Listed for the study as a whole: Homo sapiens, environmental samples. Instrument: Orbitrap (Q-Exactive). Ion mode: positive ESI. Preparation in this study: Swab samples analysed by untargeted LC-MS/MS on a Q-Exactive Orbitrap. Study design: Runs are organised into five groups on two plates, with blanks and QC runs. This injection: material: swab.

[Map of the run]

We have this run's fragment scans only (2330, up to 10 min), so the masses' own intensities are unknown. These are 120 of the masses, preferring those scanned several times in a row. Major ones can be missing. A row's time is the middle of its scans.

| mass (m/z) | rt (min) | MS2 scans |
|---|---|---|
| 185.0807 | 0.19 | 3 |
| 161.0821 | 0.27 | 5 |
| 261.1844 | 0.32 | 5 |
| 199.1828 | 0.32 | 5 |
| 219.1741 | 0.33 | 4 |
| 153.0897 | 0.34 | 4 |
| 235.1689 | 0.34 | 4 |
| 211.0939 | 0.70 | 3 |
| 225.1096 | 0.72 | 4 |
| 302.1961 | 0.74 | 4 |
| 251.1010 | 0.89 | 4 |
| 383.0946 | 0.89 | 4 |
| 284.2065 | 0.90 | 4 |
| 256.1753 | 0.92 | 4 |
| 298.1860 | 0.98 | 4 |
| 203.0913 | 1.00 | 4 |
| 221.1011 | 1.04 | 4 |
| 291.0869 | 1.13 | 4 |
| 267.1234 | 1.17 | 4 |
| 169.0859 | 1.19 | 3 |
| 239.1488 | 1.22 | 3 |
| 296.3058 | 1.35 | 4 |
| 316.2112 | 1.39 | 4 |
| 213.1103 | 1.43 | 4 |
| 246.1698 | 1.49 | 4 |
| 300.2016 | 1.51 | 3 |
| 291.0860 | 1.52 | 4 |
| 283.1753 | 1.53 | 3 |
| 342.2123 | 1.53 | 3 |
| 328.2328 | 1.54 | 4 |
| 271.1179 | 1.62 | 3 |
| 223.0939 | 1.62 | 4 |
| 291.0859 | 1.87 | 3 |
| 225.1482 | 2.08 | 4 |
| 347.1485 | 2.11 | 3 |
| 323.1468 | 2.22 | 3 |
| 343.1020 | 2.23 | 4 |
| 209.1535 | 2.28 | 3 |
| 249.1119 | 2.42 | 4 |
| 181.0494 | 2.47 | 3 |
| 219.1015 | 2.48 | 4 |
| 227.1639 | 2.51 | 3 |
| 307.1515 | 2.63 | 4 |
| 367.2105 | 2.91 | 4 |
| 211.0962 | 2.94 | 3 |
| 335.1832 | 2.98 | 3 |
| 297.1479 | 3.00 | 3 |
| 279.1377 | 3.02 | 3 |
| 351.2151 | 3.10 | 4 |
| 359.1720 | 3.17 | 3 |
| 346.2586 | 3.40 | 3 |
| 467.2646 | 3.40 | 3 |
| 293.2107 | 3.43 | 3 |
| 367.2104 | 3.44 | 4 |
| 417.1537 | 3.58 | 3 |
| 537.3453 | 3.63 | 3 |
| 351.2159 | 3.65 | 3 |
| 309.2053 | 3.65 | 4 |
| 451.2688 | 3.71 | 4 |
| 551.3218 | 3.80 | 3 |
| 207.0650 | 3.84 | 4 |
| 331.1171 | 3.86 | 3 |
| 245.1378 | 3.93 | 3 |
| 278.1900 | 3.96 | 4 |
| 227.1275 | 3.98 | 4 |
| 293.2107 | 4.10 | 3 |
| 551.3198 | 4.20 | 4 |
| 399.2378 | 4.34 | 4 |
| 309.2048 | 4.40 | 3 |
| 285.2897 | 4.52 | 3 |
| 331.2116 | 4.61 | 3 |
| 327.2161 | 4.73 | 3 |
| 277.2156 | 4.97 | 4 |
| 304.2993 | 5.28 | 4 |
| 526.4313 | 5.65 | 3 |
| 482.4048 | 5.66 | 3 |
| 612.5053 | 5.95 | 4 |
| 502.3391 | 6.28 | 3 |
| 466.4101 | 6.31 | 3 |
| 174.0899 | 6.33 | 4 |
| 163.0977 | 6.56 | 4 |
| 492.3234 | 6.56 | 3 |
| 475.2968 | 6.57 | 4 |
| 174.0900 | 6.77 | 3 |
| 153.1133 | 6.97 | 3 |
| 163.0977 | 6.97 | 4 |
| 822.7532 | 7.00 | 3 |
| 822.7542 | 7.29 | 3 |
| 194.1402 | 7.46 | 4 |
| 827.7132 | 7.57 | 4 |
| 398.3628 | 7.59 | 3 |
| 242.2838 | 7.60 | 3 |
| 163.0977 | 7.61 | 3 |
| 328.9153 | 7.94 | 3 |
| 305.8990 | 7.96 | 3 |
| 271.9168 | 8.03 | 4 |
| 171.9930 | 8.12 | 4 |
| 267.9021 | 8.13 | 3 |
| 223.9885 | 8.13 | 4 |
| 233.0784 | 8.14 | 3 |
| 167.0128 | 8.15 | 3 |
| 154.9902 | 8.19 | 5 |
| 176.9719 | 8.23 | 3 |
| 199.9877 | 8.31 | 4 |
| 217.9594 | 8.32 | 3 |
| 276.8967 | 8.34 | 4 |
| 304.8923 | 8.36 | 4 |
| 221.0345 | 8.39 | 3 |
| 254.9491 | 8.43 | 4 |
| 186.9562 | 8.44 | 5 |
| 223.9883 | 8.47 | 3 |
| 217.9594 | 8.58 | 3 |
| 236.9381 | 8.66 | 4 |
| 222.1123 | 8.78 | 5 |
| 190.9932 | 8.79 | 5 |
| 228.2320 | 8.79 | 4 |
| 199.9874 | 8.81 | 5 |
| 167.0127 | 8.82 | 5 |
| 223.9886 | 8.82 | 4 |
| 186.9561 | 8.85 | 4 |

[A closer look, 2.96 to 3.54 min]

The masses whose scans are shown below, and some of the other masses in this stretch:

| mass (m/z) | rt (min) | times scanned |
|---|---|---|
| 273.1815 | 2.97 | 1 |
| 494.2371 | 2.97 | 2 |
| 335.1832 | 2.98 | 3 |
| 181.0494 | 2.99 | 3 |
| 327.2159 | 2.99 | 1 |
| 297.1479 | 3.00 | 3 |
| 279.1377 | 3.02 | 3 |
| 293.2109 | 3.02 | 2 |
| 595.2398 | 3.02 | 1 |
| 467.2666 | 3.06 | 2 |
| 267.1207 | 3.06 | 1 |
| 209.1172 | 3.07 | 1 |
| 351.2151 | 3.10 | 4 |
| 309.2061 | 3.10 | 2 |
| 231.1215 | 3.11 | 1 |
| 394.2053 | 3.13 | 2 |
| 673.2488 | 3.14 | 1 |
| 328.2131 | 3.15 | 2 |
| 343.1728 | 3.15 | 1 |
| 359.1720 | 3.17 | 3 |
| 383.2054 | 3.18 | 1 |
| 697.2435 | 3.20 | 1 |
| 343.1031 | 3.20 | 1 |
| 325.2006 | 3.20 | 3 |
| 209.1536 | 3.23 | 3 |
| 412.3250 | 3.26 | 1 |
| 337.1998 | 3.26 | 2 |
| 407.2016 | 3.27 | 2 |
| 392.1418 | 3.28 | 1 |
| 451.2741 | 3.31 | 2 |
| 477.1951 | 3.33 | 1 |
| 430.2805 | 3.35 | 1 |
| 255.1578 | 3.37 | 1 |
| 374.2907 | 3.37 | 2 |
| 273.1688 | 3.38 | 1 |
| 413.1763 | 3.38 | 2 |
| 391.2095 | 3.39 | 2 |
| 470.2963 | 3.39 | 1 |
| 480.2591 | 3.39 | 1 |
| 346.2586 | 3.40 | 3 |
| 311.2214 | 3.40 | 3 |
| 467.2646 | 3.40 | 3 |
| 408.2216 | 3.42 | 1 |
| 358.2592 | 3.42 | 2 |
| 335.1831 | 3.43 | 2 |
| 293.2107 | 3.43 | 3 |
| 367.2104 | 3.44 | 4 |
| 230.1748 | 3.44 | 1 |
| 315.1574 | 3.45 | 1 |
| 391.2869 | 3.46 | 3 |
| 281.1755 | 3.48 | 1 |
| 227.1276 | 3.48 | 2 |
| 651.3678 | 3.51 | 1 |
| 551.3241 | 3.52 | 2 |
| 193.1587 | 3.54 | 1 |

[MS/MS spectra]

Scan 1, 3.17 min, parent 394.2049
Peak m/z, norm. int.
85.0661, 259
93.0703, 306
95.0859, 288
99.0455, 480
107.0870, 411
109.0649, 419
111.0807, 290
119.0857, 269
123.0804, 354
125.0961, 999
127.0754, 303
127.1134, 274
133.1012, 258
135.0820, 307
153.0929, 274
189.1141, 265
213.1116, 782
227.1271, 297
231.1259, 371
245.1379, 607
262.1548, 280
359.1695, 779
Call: Composition C17H32NO9+; not identified further.
Assigned peaks:
359.1695 = C17H27O8+ (loss of H2O + NH3)
245.1379 = C12H21O5+
231.1259 = C14H17NO2+•
227.1271 = C12H19O4+
213.1116 = C11H17O4+
189.1141 = C12H15NO+•
133.1012 = C10H13+
127.0754 = C7H11O2+
123.0804 = C8H11O+
119.0857 = C9H11+
111.0807 = C7H11O+
109.0649 = C7H9O+
95.0859 = C7H11+
93.0703 = C7H9+

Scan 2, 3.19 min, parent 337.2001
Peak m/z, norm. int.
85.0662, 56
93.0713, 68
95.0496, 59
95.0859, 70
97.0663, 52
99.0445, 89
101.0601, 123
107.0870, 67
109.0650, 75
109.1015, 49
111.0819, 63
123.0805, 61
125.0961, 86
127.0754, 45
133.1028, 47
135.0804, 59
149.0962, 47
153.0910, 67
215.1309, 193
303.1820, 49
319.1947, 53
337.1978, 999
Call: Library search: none. No confident formula. Small ions: 109.1015 C8H13+, 109.0650 C7H9O+, 101.0601 C5H9O2+, 99.0445 C5H7O2+, 95.0859 C7H11+, 95.0496 C6H7O+.

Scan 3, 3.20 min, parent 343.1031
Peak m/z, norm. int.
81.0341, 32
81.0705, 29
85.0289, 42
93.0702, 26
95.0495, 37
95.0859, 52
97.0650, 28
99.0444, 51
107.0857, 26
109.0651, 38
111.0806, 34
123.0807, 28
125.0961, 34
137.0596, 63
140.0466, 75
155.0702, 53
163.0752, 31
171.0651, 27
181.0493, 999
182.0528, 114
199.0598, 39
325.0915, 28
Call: Ion C15H19O9+, likely [M+H-H2O]+ of C15H20O10; structure open. This scan alone may not settle the call.
Assigned peaks:
181.0493 = C9H9O4+
155.0702 = C8H11O3+
137.0596 = C8H9O2+
99.0444 = C5H7O2+
95.0859 = C7H11+
85.0289 = C4H5O2+
Structure candidates for C15H20O10 [M+H-H2O]+, most likely first:
35% COc1cc(C(=O)OCC2OC(O)C(O)C(O)C2O)cc(OC)c1O
3% Benzoic acid + 1O, 2MeO, O-Hex, COc1cc(C(=O)OC2OC(CO)C(O)C(O)C2O)cc(OC)c1O
62% not listed

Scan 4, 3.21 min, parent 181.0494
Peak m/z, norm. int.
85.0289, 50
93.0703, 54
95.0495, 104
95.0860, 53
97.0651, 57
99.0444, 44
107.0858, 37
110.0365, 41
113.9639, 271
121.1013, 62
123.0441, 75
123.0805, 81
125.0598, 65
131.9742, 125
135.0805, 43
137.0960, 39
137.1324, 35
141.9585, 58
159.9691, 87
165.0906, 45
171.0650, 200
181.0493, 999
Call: Composition C9H9O4+; not identified further.

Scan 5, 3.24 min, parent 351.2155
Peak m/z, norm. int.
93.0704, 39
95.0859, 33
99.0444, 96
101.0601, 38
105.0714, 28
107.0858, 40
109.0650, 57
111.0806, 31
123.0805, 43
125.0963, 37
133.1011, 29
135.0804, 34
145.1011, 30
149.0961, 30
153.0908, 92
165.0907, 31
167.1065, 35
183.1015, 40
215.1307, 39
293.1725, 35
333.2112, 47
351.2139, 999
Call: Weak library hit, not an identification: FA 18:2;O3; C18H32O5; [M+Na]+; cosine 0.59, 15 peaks. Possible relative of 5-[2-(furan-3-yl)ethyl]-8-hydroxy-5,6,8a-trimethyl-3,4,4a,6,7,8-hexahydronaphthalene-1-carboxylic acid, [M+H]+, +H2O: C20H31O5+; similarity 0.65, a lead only. Candidate ion formulas, none certain: C20H31O5+, score 0.53. If C20H31O5+: assigned ions: 183.1015 C10H15O3+, 167.1065 C10H15O2+, 165.0907 C10H13O2+, 153.0908 C9H13O2+, 149.0961 C10H13O+, 145.1011 C11H13+, 135.0804 C9H11O+, 133.1011 C10H13+, 123.0805 C8H11O+, 111.0806 C7H11O+, 109.0650 C7H9O+, 107.0858 C8H11+, 101.0601 C5H9O2+, 99.0444 C5H7O2+, 95.0859 C7H11+, 93.0704 C7H9+.

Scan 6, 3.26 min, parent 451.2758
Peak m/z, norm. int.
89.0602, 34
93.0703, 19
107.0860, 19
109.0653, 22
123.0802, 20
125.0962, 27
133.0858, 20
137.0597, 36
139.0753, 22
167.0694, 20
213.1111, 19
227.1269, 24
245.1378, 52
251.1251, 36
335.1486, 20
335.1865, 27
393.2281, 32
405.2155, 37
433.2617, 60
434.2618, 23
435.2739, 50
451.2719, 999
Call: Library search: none. No confident formula. Small ions: 109.0653 C7H9O+, 107.0860 C8H11+, 93.0703 C7H9+, 89.0602 C4H9O2+.

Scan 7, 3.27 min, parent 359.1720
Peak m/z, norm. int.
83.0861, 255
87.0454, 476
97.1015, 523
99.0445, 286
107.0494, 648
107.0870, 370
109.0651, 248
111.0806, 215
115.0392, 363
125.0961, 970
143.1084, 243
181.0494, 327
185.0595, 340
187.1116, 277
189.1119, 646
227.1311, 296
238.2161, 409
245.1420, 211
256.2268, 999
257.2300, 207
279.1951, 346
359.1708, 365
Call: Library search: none. No confident formula. Precursor loses C5H8O4 to 227.1311. Small ions: 115.0392 C5H7O3+, 111.0806 C7H11O+, 109.0651 C7H9O+, 107.0494 C7H7O+, 99.0445 C5H7O2+, 97.1015 C7H13+, 83.0861 C6H11+.

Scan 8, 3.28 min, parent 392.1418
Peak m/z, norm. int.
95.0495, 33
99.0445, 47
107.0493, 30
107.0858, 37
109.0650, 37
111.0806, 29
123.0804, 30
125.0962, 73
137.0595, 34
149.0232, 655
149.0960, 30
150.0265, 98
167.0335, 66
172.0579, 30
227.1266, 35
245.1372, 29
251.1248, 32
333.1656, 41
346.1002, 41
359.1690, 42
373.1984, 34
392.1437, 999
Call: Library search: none. No confident formula. Small ions: 109.0650 C7H9O+, 107.0858 C8H11+, 99.0445 C5H7O2+, 95.0495 C6H7O+.

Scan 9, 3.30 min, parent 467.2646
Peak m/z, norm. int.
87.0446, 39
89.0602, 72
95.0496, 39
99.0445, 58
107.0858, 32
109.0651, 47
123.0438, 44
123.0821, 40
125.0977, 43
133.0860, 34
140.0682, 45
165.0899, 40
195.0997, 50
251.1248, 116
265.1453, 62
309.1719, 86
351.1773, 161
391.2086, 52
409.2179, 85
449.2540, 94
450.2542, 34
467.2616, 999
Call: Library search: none. No confident formula. Precursor loses H2O to 449.2540. Small ions: 109.0651 C7H9O+, 107.0858 C8H11+, 99.0445 C5H7O2+, 95.0496 C6H7O+, 89.0602 C4H9O2+, 87.0446 C4H7O2+.

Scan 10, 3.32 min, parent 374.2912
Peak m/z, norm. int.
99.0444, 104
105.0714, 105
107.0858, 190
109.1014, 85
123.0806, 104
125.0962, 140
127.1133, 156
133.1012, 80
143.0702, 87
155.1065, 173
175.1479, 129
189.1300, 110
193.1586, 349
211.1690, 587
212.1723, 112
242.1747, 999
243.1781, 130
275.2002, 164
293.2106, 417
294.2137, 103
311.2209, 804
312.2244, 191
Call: Best ion formula, uncertain: C20H40NO5+.
Assigned peaks:
311.2209 = C18H31O4+
293.2106 = C18H29O3+
275.2002 = C18H27O2+
242.1747 = C13H24NO3+
211.1690 = C13H23O2+
193.1586 = C13H21O+
175.1479 = C13H19+
155.1065 = C9H15O2+
143.0702 = C7H11O3+
133.1012 = C10H13+
123.0806 = C8H11O+
109.1014 = C8H13+
107.0858 = C8H11+
99.0444 = C5H7O2+

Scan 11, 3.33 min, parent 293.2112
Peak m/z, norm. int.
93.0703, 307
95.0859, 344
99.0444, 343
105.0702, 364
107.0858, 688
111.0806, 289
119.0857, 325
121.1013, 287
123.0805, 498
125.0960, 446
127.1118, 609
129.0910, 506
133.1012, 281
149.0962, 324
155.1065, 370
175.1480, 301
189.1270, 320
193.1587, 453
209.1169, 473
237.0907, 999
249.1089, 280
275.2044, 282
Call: Composition C18H29O3+; not identified further.
Assigned peaks:
209.1169 = C12H17O3+ (loss of C6H12)
193.1587 = C13H21O+
189.1270 = C13H17O+
175.1480 = C13H19+
155.1065 = C9H15O2+
149.0962 = C10H13O+
133.1012 = C10H13+
129.0910 = C7H13O2+
127.1118 = C8H15O+
123.0805 = C8H11O+
121.1013 = C9H13+
119.0857 = C9H11+
111.0806 = C7H11O+
107.0858 = C8H11+
105.0702 = C8H9+
99.0444 = C5H7O2+
95.0859 = C7H11+
93.0703 = C7H9+

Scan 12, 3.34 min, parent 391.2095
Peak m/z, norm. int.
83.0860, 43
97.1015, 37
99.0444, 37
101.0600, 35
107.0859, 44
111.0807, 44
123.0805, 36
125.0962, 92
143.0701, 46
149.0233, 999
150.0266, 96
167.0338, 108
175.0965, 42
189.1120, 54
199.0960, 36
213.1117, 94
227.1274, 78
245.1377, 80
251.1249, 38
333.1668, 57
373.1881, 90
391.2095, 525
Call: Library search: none. Candidate ion formulas, none certain: C22H31O6+, score 0.15.

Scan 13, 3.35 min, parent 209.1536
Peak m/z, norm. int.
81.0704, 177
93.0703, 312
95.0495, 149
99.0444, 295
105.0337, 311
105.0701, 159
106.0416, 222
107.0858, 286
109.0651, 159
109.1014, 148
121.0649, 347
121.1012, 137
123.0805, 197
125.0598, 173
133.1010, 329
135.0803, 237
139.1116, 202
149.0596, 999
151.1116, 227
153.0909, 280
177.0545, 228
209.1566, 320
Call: Ion C13H21O2+, likely [M+H]+ of C13H20O2; structure open.
Assigned peaks:
153.0909 = C9H13O2+ (loss of C4H8)
151.1116 = C10H15O+ (loss of C3H6O)
139.1116 = C9H15O+ (loss of C4H6O)
135.0803 = C9H11O+ (loss of C4H10O)
133.1010 = C10H13+ (loss of C3H8O2)
125.0598 = C7H9O2+ (loss of C6H12)
123.0805 = C8H11O+ (loss of C5H10O)
121.1012 = C9H13+ (loss of C4H8O2)
121.0649 = C8H9O+ (loss of C5H12O)
109.1014 = C8H13+
109.0651 = C7H9O+
107.0858 = C8H11+
106.0416 = C7H6O+•
105.0701 = C8H9+
105.0337 = C7H5O+
99.0444 = C5H7O2+
95.0495 = C6H7O+
93.0703 = C7H9+
81.0704 = C6H9+
Structure candidates for C13H20O2 [M+H]+, most likely first:
9% CC(=O)C=CC12OC1(C)CCCC2(C)C
6% CC1=CC(=O)CC(C)(C)C1C=CC(C)O
85% not listed

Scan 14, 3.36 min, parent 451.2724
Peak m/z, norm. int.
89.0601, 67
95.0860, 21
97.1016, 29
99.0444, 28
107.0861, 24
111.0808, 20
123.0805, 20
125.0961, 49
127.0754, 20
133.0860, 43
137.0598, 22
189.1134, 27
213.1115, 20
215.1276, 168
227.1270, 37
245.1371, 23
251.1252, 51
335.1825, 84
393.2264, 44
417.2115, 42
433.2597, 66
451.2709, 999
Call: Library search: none. No confident formula. Small ions: 111.0808 C7H11O+, 107.0861 C8H11+, 99.0444 C5H7O2+, 97.1016 C7H13+, 95.0860 C7H11+, 89.0601 C4H9O2+.

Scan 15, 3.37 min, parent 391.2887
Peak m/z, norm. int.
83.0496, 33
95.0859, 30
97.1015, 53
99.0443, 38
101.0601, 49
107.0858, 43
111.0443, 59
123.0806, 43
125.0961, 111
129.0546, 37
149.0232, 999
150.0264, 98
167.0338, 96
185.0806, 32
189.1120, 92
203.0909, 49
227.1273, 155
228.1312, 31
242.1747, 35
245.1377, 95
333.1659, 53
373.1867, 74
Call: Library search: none. No confident formula. Small ions: 111.0443 C6H7O2+, 97.1015 C7H13+.

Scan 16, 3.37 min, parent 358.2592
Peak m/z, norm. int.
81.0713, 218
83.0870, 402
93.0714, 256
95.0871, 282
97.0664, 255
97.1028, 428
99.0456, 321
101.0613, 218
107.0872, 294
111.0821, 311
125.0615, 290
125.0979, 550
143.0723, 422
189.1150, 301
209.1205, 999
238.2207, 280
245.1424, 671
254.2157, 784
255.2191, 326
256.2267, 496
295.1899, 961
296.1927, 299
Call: Best ion formula, uncertain: C19H36NO5+. This scan alone may not settle the call. Some main peaks are unassigned, so the spectrum may be mixed.

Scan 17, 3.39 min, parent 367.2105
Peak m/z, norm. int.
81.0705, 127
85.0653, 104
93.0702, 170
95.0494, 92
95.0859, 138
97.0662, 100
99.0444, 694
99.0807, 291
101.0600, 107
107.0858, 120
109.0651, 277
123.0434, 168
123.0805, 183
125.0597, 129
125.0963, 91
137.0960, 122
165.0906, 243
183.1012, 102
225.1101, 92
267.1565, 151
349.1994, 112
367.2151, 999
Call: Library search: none. Candidate ion formulas, none certain: C18H32NaO6+, score 0.11. Small ions: 109.0651 C7H9O+, 107.0858 C8H11+, 101.0600 C5H9O2+, 99.0807 C6H11O+, 99.0444 C5H7O2+, 95.0859 C7H11+, 95.0494 C6H7O+, 93.0702 C7H9+, 85.0653 C5H9O+, 81.0705 C6H9+.

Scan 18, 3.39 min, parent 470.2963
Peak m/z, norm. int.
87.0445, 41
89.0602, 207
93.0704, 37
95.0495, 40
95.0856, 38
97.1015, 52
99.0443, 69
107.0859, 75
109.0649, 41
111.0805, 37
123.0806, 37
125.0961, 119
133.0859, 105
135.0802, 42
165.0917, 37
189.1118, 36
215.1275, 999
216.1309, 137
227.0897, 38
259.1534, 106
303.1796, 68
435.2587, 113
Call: Ion C21H44NO10+, likely [M+NH4]+ of C21H40O10; structure open.
Assigned peaks:
435.2587 = C21H39O9+ (loss of H2O + NH3)
215.1275 = C11H19O4+
135.0802 = C9H11O+
133.0859 = C6H13O3+
109.0649 = C7H9O+
107.0859 = C8H11+
99.0443 = C5H7O2+
97.1015 = C7H13+
89.0602 = C4H9O2+
87.0445 = C4H7O2+

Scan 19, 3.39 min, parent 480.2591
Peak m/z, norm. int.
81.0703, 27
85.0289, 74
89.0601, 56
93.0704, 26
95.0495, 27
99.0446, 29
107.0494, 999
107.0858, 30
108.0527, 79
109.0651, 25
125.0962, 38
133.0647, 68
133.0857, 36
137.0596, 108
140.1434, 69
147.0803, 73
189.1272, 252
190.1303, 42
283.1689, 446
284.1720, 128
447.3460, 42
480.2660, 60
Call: Composition C25H38NO8+; not identified further. Likely class: Diarylheptanoids.
Assigned peaks:
283.1689 = C19H23O2+
189.1272 = C13H17O+
147.0803 = C10H11O+
137.0596 = C8H9O2+
133.0647 = C9H9O+
107.0494 = C7H7O+
89.0601 = C4H9O2+
85.0289 = C4H5O2+

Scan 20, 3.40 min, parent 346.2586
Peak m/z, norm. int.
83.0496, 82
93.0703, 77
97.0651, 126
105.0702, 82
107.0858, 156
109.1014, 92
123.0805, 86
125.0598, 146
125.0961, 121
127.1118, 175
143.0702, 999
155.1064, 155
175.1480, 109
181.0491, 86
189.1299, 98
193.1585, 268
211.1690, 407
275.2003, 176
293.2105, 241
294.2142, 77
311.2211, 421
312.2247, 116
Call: Ion C18H36NO5+, likely [M+NH4]+ of C18H32O5; structure open.
Assigned peaks:
311.2211 = C18H31O4+ (loss of H2O + NH3)
293.2105 = C18H29O3+ (loss of 2 H2O + NH3)
275.2003 = C18H27O2+
211.1690 = C13H23O2+
175.1480 = C13H19+
155.1064 = C9H15O2+
143.0702 = C7H11O3+
127.1118 = C8H15O+
125.0598 = C7H9O2+
123.0805 = C8H11O+
109.1014 = C8H13+
107.0858 = C8H11+
105.0702 = C8H9+
97.0651 = C6H9O+
93.0703 = C7H9+
83.0496 = C5H7O+

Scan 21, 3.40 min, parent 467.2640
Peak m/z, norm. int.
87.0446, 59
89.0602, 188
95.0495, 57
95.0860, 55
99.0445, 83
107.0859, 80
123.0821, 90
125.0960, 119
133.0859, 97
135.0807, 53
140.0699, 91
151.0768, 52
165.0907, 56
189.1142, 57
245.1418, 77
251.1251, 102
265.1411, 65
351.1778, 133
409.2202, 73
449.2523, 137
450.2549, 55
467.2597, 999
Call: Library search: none. No confident formula. Small ions: 135.0807 C9H11O+, 107.0859 C8H11+, 99.0445 C5H7O2+, 95.0860 C7H11+, 95.0495 C6H7O+, 89.0602 C4H9O2+, 87.0446 C4H7O2+.

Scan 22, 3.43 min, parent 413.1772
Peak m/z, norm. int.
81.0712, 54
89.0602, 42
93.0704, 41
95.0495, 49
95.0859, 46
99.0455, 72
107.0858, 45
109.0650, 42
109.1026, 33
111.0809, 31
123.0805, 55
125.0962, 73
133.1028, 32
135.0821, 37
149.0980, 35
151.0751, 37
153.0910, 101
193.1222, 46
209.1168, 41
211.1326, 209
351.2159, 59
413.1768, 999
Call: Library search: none. No confident formula. Small ions: 111.0809 C7H11O+, 109.0650 C7H9O+, 107.0858 C8H11+, 95.0859 C7H11+, 95.0495 C6H7O+, 93.0704 C7H9+, 89.0602 C4H9O2+.

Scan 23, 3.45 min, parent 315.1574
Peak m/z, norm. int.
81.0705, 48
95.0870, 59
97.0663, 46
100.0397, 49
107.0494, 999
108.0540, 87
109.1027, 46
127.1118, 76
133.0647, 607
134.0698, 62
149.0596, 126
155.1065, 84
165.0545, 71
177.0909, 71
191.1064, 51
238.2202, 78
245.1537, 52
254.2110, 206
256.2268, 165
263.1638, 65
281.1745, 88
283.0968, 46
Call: [M+H]+ of C19H22O4; best candidate, uncertain: Platyphyllonol, O=C(CCc1ccc(O)cc1)CC(O)CCc1ccc(O)cc1.
Assigned peaks:
245.1537 = C16H21O2+ (loss of C3H2O2)
191.1064 = C12H15O2+
177.0909 = C11H13O2+
165.0545 = C9H9O3+
155.1065 = C9H15O2+
149.0596 = C9H9O2+
133.0647 = C9H9O+
127.1118 = C8H15O+
107.0494 = C7H7O+
81.0705 = C6H9+
Structure candidates for C19H22O4 [M+H]+, most likely first:
53% Platyphyllonol, O=C(CCc1ccc(O)cc1)CC(O)CCc1ccc(O)cc1
47% not listed

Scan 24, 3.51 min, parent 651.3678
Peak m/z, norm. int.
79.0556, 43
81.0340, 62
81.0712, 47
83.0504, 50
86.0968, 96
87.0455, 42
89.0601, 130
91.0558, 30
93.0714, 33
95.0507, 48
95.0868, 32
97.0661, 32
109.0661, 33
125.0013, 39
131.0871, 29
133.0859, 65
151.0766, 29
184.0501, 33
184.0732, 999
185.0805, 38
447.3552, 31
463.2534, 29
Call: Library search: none. No confident formula. Small ions: 89.0601 C4H9O2+, 86.0968 C5H12N+, 81.0340 C5H5O+.

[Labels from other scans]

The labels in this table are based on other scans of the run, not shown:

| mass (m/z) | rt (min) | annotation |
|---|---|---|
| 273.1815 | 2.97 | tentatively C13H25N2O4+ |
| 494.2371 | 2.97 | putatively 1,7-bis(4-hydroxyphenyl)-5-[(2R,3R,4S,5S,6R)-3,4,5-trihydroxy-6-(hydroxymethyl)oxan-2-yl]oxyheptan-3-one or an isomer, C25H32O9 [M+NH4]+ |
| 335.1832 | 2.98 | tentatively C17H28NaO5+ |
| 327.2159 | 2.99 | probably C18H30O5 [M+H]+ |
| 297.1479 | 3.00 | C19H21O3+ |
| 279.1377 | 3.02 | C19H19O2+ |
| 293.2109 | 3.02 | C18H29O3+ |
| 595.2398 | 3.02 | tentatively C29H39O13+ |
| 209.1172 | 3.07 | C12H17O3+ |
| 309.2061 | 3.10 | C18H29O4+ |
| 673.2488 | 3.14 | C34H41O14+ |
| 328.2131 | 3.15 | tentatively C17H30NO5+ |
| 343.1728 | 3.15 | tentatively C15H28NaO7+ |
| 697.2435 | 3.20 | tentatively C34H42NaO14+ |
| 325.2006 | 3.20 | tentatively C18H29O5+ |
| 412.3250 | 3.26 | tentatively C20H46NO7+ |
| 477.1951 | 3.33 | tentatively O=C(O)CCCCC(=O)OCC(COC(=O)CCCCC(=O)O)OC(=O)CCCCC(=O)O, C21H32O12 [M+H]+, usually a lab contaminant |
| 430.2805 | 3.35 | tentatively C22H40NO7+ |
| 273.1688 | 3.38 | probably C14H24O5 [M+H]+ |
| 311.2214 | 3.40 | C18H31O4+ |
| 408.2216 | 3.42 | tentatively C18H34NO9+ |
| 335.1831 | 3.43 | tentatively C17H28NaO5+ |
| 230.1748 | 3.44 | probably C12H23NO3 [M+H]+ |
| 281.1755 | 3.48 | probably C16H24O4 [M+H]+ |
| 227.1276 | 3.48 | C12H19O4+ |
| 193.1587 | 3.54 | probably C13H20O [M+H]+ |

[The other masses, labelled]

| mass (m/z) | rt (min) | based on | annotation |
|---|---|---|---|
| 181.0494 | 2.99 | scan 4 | probably C9H9O4+ |
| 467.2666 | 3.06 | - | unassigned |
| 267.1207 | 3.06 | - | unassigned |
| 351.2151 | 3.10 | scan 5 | unassigned |
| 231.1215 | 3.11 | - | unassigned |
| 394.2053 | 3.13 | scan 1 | C17H32NO9+ |
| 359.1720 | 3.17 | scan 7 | unassigned |
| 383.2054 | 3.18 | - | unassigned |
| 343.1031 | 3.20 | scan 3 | probably C15H20O10 [M+H-H2O]+ |
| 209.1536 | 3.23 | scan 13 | probably C13H20O2 [M+H]+ |
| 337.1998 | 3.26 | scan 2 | unassigned |
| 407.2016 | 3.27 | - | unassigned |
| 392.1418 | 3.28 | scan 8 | unassigned |
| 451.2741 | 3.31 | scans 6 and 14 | unassigned |
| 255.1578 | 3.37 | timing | probably [M+H-H2O]+ of the molecule that gives 273.1688 (C14H24O5) |
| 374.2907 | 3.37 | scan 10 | tentatively C20H40NO5+ |
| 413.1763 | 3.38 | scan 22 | unassigned |
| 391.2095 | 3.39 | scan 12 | unassigned |
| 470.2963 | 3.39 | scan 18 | probably C21H40O10 [M+NH4]+ |
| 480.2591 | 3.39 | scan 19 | C25H38NO8+ |
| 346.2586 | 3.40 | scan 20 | probably C18H32O5 [M+NH4]+ |
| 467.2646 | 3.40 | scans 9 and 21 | unassigned |
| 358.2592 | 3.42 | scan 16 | tentatively C19H36NO5+ (the spectrum may be mixed) |
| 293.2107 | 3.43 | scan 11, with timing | probably [M+H-2H2O]+ of the molecule that gives 346.2586 (C18H32O5) |
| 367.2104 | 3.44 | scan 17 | unassigned |
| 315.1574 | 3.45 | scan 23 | tentatively Platyphyllonol, C19H22O4 [M+H]+ |
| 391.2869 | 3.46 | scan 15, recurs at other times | unassigned (perhaps background, or a peak's tail) |
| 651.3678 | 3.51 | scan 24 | unassigned |
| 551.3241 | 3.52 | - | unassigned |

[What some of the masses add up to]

- At 3.38 min, 2 masses probably come from one molecule, C14H24O5: 273.1688 [M+H]+ and 255.1578 [M+H-H2O]+.
- At 3.40 min, 2 masses probably come from one molecule, C18H32O5: 346.2586 [M+NH4]+ and 293.2107 [M+H-2H2O]+.